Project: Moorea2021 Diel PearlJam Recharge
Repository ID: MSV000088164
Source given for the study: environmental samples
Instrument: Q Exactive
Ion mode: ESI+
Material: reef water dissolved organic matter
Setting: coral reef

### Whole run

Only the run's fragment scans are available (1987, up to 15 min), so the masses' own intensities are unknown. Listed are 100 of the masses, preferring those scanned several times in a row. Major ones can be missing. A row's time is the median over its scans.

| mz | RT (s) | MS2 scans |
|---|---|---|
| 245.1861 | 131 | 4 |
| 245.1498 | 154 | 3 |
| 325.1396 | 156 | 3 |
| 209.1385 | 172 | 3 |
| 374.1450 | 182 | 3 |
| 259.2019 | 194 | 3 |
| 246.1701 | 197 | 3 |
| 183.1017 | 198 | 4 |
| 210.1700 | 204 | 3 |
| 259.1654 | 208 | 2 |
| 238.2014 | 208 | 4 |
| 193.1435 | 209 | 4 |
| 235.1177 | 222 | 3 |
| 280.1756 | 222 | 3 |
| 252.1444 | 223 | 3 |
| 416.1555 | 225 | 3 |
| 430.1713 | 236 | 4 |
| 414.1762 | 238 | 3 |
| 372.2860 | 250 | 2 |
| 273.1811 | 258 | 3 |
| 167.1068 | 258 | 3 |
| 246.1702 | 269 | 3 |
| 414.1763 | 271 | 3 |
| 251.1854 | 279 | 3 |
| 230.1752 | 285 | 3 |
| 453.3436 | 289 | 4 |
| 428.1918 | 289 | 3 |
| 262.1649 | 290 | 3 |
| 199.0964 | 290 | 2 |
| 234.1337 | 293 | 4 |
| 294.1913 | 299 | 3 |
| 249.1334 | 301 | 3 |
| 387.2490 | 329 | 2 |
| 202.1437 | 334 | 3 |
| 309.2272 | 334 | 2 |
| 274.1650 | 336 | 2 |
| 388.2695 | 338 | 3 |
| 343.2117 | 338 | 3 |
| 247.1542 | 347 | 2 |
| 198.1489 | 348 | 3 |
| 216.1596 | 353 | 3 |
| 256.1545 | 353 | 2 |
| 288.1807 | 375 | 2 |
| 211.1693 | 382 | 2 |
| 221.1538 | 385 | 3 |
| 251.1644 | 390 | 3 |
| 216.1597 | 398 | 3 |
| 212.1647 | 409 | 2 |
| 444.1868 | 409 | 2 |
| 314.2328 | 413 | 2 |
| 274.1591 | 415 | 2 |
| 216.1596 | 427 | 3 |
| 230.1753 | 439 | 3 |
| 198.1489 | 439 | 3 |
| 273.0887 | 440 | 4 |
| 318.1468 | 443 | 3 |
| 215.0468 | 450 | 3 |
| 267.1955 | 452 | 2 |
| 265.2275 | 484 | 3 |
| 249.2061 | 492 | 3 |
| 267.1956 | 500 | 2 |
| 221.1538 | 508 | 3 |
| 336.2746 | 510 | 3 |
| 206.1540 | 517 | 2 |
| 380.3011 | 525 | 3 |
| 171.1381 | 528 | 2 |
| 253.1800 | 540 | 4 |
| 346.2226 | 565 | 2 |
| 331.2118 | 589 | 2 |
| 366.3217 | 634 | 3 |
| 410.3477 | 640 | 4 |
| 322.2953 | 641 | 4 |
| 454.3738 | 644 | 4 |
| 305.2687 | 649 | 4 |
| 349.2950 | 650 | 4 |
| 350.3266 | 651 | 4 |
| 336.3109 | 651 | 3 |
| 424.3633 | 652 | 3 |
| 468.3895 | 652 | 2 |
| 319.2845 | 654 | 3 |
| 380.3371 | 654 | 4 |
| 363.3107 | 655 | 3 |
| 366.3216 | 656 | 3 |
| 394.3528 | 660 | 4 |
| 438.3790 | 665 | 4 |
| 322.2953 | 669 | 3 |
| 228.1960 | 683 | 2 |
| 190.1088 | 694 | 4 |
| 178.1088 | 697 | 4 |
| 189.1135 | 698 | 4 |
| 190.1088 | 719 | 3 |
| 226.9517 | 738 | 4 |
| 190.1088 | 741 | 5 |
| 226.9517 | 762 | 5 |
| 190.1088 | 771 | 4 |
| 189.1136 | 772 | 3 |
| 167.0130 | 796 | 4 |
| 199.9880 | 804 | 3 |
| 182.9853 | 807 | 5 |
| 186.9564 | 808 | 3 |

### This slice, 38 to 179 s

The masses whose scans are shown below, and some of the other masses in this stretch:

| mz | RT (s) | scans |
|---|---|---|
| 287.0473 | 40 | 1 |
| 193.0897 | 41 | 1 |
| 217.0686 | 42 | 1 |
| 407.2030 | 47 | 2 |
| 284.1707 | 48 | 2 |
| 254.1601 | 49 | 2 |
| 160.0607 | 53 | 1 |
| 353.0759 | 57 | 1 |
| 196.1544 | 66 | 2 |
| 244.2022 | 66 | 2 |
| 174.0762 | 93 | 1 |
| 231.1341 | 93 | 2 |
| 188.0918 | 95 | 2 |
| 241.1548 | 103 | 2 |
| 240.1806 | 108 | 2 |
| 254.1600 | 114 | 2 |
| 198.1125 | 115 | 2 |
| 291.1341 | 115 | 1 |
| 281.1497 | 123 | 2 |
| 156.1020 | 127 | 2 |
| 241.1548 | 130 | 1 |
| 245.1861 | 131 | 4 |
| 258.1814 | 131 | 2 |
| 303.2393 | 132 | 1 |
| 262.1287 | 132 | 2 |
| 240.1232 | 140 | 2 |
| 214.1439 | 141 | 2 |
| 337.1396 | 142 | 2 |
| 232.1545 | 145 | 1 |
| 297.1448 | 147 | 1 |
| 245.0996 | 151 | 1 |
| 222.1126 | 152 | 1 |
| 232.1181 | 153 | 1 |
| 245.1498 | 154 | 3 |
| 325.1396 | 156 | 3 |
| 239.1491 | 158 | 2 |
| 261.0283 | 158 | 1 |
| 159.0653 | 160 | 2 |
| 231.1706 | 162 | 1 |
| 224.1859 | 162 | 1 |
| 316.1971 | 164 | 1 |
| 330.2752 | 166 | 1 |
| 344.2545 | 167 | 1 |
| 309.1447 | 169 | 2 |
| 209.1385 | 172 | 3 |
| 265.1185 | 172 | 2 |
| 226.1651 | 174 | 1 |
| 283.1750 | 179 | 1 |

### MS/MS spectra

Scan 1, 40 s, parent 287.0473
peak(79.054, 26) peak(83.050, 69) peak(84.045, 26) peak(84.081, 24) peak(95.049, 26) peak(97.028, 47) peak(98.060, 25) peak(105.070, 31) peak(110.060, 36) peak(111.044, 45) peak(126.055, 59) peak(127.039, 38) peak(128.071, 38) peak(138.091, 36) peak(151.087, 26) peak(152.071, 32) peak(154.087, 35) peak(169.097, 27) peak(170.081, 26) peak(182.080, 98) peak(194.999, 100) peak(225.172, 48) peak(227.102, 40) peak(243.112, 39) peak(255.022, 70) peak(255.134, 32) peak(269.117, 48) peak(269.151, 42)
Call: Precursor loses CH4O to 255.022. By mass alone: 105.070 C8H9+, 97.028 C5H5O2+, 95.049 C6H7O+, 84.081 C5H10N+, 84.045 C4H6NO+, 83.050 C5H7O+, 79.054 C6H7+. Possible markers: 84.081 (lysine or pipecolate immonium), 84.045 (glutamate or glutamine fragment). Formula: undetermined. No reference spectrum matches.

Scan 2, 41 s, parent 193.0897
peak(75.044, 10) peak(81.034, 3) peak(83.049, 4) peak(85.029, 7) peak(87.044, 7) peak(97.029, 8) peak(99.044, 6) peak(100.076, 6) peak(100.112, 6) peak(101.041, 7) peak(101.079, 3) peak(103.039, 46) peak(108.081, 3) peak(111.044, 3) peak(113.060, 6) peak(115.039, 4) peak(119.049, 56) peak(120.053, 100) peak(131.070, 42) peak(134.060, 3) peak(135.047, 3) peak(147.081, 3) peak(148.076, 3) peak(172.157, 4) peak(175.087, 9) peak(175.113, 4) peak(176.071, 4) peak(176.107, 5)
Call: Tentative composition C8H17O3S+. This scan alone may not settle the call.

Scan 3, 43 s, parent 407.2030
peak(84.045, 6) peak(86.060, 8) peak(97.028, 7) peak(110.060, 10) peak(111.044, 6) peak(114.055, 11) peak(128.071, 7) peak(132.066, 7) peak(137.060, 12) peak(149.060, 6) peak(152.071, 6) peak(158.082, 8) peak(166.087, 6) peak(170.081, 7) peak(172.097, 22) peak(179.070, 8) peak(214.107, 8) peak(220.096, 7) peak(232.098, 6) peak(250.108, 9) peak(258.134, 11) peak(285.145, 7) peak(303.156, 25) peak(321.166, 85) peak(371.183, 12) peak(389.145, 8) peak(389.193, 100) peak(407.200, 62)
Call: Precursor loses H2O to 389.193, 2 H2O to 371.183. Formula candidates: C17H31N2O9+, score 0.79. Top candidate: [M+H]+ of C17H30N2O9. Assuming C17H31N2O9+: fragments: 389.193 C17H29N2O8+, 371.183 C17H27N2O7+, 321.166 C13H25N2O7+, 303.156 C13H23N2O6+, 285.145 C13H21N2O5+, 258.134 C12H20NO5+, 220.096 C12H14NO3+, 179.070 C10H11O3+, 172.097 C8H14NO3+, 170.081 C8H12NO3+, 166.087 C9H12NO2+, 158.082 C7H12NO3+, 152.071 C8H10NO2+, 149.060 C9H9O2+, 137.060 C8H9O2+, 132.066 C5H10NO3+, 128.071 C6H10NO2+, 114.055 C5H8NO2+, 111.044 C6H7O2+, 110.060 C6H8NO+, 97.028 C5H5O2+, 86.060 C4H8NO+, 84.045 C4H6NO+. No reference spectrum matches.

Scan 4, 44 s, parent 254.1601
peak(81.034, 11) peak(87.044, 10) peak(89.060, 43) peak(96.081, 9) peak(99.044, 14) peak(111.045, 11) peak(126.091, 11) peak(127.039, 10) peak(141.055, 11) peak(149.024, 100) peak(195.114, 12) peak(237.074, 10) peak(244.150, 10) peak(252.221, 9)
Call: Tentative composition C10H24NO6+. This spectrum alone may not be enough to confirm it.

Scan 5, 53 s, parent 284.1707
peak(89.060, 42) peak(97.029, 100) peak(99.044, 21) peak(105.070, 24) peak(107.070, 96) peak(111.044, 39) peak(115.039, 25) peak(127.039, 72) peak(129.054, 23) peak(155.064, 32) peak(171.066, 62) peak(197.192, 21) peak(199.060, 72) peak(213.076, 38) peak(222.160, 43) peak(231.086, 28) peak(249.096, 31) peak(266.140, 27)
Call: Tentative composition C11H26NO7+. This ion alone may not settle the call. (p = 0.73).
Fragment ions:
- 171.066 C8H11O4+
- 129.054 C6H9O3+
- 127.039 C6H7O3+
- 115.039 C5H7O3+
- 111.044 C6H7O2+
- 107.070 C4H11O3+ loss of C7H15NO4
- 105.070 C8H9+
- 99.044 C5H7O2+
- 97.029 C5H5O2+
- 89.060 C4H9O2+ loss of C7H17NO5

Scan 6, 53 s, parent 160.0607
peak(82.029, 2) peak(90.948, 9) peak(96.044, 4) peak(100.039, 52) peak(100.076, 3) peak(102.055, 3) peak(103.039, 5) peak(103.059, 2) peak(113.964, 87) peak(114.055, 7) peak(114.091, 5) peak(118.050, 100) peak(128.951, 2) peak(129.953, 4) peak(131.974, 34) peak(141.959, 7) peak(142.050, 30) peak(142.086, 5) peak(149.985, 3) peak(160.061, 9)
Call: C6H10NO4+; most likely C6H9NO4 as [M+H]+. No structure assigned. (p = 0.86).
Fragment ions:
- 160.061 precursor
- 142.050 C6H8NO3+ loss of H2O
- 118.050 C4H8NO3+ loss of C2H2O
- 114.055 C5H8NO2+ loss of CH2O2
- 103.039 C4H7O3+ loss of C2H3NO
- 100.039 C4H6NO2+ loss of C2H4O2

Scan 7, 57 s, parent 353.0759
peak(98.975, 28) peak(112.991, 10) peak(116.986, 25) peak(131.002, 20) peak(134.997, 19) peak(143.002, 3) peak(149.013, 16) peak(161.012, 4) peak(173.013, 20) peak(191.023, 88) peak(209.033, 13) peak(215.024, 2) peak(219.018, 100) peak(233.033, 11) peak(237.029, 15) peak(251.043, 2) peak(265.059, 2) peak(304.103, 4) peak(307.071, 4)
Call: Precursor loses C6H10O5 to 191.023, C6H12O6 to 173.013. Formula: undetermined. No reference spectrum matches.

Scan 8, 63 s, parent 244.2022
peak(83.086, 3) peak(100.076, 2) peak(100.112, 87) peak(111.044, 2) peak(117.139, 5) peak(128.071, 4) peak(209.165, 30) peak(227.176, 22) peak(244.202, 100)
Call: [M+H]+ of C12H25N3O2; best candidate, uncertain: N'-(6-aminohexyl)hexanediamide, NCCCCCCNC(=O)CCCCC(N)=O. (p = 0.52).
Ranked candidates for C12H25N3O2 [M+H]+:
- N'-(6-aminohexyl)hexanediamide, NCCCCCCNC(=O)CCCCC(N)=O (52%)
- something else (48%)
Fragment ions:
- 244.202 precursor
- 227.176 C12H23N2O2+ loss of NH3
- 209.165 C12H21N2O+ loss of H2O + NH3
- 128.071 C6H10NO2+ loss of C6H16N2
- 117.139 C6H17N2+ loss of C6H9NO2
- 100.112 C6H14N+ loss of C6H12N2O2

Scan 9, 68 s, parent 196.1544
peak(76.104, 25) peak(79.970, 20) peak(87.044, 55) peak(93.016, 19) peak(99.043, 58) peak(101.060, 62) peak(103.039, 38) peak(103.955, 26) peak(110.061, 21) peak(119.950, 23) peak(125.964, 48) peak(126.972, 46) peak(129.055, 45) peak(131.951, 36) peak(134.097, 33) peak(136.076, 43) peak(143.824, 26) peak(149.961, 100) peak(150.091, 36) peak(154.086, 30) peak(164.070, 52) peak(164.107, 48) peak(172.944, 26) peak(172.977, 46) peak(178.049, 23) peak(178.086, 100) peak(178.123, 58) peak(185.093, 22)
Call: Tentative composition C8H22NO4+. This scan alone may not settle the call.

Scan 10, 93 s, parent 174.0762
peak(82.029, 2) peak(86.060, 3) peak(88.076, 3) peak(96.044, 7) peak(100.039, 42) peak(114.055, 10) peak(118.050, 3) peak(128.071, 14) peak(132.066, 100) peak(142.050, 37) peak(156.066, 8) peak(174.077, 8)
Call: C7H12NO4+; most likely C7H11NO4 as [M+H]+. No structure assigned. (p = 0.89).
Fragment ions:
- 174.077 precursor
- 156.066 C7H10NO3+ loss of H2O
- 142.050 C6H8NO3+ loss of CH4O
- 132.066 C5H10NO3+ loss of C2H2O
- 128.071 C6H10NO2+ loss of CH2O2
- 114.055 C5H8NO2+ loss of C2H4O2
- 100.039 C4H6NO2+ loss of C3H6O2
- 96.044 C5H6NO+ loss of C2H6O3

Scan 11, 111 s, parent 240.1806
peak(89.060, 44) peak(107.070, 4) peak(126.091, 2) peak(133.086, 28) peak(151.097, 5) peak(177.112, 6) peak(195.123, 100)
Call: Likely 3,6,9,12-Tetraoxatetradecan-1-ol, CCOCCOCCOCCOCCO (C10H22O5, [M+NH4]+). (p = 0.73). Likely class: Organooxygen compounds.
Ranked candidates for C10H22O5 [M+NH4]+:
- 3,6,9,12-Tetraoxatetradecan-1-ol, CCOCCOCCOCCOCCO (73%)
- something else (27%)
Fragment ions:
- 195.123 C8H19O5+ loss of C2H7N
- 177.112 C8H17O4+
- 151.097 C6H15O4+ (piece *OCCOCCOCCO)
- 107.070 C4H11O3+ (piece *OCCOCCO)
- 89.060 C4H9O2+

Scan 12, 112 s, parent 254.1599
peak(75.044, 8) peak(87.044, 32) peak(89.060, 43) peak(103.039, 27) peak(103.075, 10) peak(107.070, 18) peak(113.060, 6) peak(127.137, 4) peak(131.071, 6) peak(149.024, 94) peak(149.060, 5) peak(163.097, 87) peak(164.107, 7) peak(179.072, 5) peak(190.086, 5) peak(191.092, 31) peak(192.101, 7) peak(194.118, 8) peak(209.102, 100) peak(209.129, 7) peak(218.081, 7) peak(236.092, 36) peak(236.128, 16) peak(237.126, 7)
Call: Tentative composition C10H24NO6+. (p = 0.59).
Fragment ions:
- 209.102 C8H17O6+ loss of C2H7N
- 191.092 C8H15O5+
- 164.107 C10H14NO+
- 163.097 C7H15O4+ loss of C3H9NO2
- 131.071 C6H11O3+
- 113.060 C6H9O2+
- 107.070 C4H11O3+ loss of C6H13NO3
- 103.075 C5H11O2+ loss of C5H13NO4
- 103.039 C4H7O3+
- 89.060 C4H9O2+ loss of C6H15NO4
- 87.044 C4H7O2+
- 75.044 C3H7O2+ loss of C7H17NO4

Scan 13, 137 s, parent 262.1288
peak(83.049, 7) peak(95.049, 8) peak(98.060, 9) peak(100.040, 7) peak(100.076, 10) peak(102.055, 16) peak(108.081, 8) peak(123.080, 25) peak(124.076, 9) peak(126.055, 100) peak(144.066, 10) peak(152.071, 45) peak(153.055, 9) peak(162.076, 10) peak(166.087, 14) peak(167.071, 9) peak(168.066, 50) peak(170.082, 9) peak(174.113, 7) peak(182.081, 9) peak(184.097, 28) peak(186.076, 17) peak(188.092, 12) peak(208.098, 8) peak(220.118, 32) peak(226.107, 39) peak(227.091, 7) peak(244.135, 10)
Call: C11H20NO6+; most likely C11H19NO6 as [M+H]+. No structure assigned. (p = 0.85).
Fragment ions:
- 227.091 C11H15O5+ loss of H2O + NH3
- 226.107 C11H16NO4+ loss of 2 H2O
- 220.118 C9H18NO5+ loss of C2H2O
- 208.098 C11H14NO3+ loss of 3 H2O
- 188.092 C8H14NO4+ loss of C3H6O2
- 186.076 C8H12NO4+ loss of C3H8O2
- 184.097 C9H14NO3+ loss of C2H6O3
- 182.081 C9H12NO3+
- 174.113 C8H16NO3+ loss of C3H4O3
- 170.082 C8H12NO3+ loss of C3H8O3
- 168.066 C8H10NO3+
- 167.071 C9H11O3+
- 166.087 C9H12NO2+
- 162.076 C6H12NO4+ loss of C5H8O2
- 153.055 C8H9O3+
- 152.071 C8H10NO2+
- 144.066 C6H10NO3+ loss of C5H10O3
- 126.055 C6H8NO2+ loss of C5H12O4
- 124.076 C7H10NO+ loss of C4H10O5
- 123.080 C8H11O+ loss of C3H9NO5
- 108.081 C7H10N+ loss of C4H10O6
- 102.055 C4H8NO2+ loss of C7H12O4
- 100.076 C5H10NO+ loss of C6H10O5
- 100.040 C4H6NO2+ loss of C7H14O4
- 98.060 C5H8NO+ loss of C6H12O5
- 95.049 C6H7O+ loss of C5H13NO5
- 83.049 C5H7O+ loss of C6H13NO5

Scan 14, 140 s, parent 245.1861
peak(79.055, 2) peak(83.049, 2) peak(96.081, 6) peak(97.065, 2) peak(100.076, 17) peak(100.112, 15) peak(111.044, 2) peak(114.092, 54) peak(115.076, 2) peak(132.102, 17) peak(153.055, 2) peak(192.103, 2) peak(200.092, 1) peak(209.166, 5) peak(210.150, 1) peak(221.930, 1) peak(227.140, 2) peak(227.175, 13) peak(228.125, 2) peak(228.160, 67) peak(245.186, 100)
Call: Tentatively N-(6-aminohexanoyl)-6-aminohexanoic acid, NCCCCCC(=O)NCCCCCC(=O)O or a related isomer (C12H24N2O3, [M+H]+). (p = 0.51).
Ranked candidates for C12H24N2O3 [M+H]+:
- N-(6-aminohexanoyl)-6-aminohexanoic acid, NCCCCCC(=O)NCCCCCC(=O)O (37%)
- something else (63%)
Fragment ions:
- 245.186 precursor
- 228.160 C12H22NO3+ loss of NH3
- 227.175 C12H23N2O2+ loss of H2O
- 209.166 C12H21N2O+ loss of 2 H2O
- 132.102 C6H14NO2+ loss of C6H11NO
- 114.092 C6H12NO+ loss of C6H13NO2
- 100.112 C6H14N+ loss of C6H11NO3
- 100.076 C5H10NO+ loss of C7H15NO2
- 96.081 C6H10N+ loss of C6H15NO3

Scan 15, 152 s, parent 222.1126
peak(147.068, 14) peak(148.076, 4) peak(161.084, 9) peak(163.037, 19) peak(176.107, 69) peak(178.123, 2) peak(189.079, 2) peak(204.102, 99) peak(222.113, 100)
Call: C12H16NO3+; most likely C12H15NO3 as [M+H]+. No structure assigned. (p = 0.91).
Fragment ions:
- 222.113 precursor
- 204.102 C12H14NO2+ loss of H2O
- 176.107 C11H14NO+ loss of CH2O2
- 147.068 C9H9NO+•

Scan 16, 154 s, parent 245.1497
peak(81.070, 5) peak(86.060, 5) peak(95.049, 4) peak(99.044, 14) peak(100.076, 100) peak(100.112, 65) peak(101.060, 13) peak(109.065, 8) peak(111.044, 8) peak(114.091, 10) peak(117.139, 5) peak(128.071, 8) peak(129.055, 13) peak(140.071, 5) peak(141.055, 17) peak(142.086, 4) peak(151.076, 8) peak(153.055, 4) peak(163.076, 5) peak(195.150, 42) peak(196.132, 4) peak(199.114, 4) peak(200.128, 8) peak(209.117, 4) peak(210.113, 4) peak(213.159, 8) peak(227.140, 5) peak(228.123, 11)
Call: C11H21N2O4+; most likely C11H20N2O4 as [M+H]+. No structure assigned. (p = 0.90).
Fragment ions:
- 228.123 C11H18NO4+ loss of NH3
- 227.140 C11H19N2O3+ loss of H2O
- 210.113 C11H16NO3+ loss of H2O + NH3
- 200.128 C10H18NO3+ loss of CH3NO
- 163.076 C10H11O2+
- 153.055 C8H9O3+
- 151.076 C9H11O2+
- 142.086 C7H12NO2+ loss of C4H9NO2
- 141.055 C7H9O3+ loss of C4H12N2O
- 140.071 C7H10NO2+ loss of C4H11NO2
- 129.055 C6H9O3+ loss of C5H12N2O
- 128.071 C6H10NO2+ loss of C5H11NO2
- 117.139 C6H17N2+ loss of C5H4O4
- 114.091 C6H12NO+ loss of C5H9NO3
- 111.044 C6H7O2+ loss of C5H14N2O2
- 109.065 C7H9O+ loss of C4H12N2O3
- 101.060 C5H9O2+ loss of C6H12N2O2
- 100.112 C6H14N+ loss of C5H7NO4
- 100.076 C5H10NO+ loss of C6H11NO3
- 99.044 C5H7O2+ loss of C6H14N2O2
- 95.049 C6H7O+ loss of C5H14N2O3
- 86.060 C4H8NO+ loss of C7H13NO3
- 81.070 C6H9+ loss of C5H12N2O4

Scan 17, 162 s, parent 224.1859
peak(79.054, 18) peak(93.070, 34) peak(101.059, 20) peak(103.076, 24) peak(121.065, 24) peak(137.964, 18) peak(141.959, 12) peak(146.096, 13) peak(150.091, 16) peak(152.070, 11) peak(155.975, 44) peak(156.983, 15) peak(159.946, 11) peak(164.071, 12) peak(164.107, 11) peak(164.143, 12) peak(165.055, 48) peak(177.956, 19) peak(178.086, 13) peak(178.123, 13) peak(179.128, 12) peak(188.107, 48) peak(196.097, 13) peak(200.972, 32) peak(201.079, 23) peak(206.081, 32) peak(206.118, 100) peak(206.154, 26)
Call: Precursor loses C2H7N to 179.128. Formula: undetermined. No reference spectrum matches.

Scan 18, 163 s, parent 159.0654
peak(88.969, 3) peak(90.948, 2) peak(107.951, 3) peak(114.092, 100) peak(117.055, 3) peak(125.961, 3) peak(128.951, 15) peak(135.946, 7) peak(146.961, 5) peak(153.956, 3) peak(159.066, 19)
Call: Ion formula C7H11O4+; adduct and structure open. This scan alone may not settle the call. Much of the strong signal is not assigned to this ion.

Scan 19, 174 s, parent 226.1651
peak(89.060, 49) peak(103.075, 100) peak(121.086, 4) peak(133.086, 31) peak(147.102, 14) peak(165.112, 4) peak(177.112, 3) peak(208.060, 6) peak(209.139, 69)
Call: Likely COCCOCCOCCOCCO (C9H20O5, [M+NH4]+). (p = 0.81). Likely class: Organooxygen compounds.
Ranked candidates for C9H20O5 [M+NH4]+:
- COCCOCCOCCOCCO (81%)
- something else (19%)
Fragment ions:
- 209.139 C9H21O5+ loss of NH3
- 165.112 C7H17O4+ loss of C2H7NO
- 147.102 C7H15O3+ (piece *CCOCCOCCOC)
- 133.086 C6H13O3+
- 121.086 C5H13O3+ loss of C4H11NO2
- 103.075 C5H11O2+ (piece *CCOCCOC)
- 89.060 C4H9O2+

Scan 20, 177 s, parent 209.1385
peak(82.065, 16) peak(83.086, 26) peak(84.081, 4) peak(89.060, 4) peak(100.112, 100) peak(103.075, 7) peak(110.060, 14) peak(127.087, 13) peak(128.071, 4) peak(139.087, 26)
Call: Elutes with scan 19, and together they fit one molecule, C9H20O5, as [M+NH4]+ there and [M+H]+ here. That would make the ion C9H21O5+.

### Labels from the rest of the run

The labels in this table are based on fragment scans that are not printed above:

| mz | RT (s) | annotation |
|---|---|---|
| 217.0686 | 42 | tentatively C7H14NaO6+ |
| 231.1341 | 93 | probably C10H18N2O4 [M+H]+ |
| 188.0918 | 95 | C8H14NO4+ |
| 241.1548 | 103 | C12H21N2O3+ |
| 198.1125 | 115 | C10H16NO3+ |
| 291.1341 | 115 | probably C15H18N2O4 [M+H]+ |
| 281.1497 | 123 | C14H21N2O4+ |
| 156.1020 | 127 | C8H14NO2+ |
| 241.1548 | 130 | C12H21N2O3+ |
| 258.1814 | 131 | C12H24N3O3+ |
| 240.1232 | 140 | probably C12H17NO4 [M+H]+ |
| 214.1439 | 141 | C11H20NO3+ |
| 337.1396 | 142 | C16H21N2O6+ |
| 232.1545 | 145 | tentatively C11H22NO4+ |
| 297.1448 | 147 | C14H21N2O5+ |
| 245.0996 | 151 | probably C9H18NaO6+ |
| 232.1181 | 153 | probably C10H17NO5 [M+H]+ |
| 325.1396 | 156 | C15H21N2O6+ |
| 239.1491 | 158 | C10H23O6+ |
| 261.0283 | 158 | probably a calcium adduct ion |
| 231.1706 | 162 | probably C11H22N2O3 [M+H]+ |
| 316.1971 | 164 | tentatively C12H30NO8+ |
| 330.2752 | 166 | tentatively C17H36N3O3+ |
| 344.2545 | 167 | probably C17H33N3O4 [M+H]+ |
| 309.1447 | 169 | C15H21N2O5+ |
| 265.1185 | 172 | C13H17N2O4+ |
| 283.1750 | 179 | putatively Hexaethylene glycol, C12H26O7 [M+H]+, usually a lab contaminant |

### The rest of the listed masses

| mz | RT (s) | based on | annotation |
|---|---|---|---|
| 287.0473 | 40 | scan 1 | unlabelled |
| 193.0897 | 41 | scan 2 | tentatively C8H17O3S+ |
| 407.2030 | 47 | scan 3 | unlabelled |
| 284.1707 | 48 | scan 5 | tentatively C11H26NO7+ |
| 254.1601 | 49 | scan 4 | tentatively C10H24NO6+ |
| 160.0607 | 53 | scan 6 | probably C6H9NO4 [M+H]+ |
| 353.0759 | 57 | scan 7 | unlabelled |
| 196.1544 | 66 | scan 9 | tentatively C8H22NO4+ |
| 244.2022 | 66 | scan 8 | tentatively N'-(6-aminohexyl)hexanediamide, C12H25N3O2 [M+H]+, usually a lab contaminant |
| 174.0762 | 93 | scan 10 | probably C7H11NO4 [M+H]+ |
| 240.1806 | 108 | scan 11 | likely 3,6,9,12-Tetraoxatetradecan-1-ol, C10H22O5 [M+NH4]+, usually a lab contaminant |
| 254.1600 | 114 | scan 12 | tentatively C10H24NO6+ |
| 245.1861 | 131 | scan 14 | tentatively N-(6-aminohexanoyl)-6-aminohexanoic acid or an isomer, C12H24N2O3 [M+H]+, usually a lab contaminant |
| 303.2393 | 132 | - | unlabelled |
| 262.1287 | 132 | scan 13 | probably C11H19NO6 [M+H]+ |
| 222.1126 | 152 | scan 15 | probably C12H15NO3 [M+H]+ |
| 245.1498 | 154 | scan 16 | probably C11H20N2O4 [M+H]+ |
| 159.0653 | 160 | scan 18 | probably C7H11O4+ (the spectrum may be mixed) |
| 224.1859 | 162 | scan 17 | unlabelled |
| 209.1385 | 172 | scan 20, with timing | probably [M+H]+ of the molecule that gives 226.1651 (likely COCCOCCOCCOCCO), usually a lab contaminant |
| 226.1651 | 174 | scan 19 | likely COCCOCCOCCOCCO, C9H20O5 [M+NH4]+, usually a lab contaminant |

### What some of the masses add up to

- At 174 s, 2 masses probably come from one molecule, likely COCCOCCOCCOCCO (C9H20O5), usually a lab contaminant: 226.1651 [M+NH4]+ and 209.1385 [M+H]+.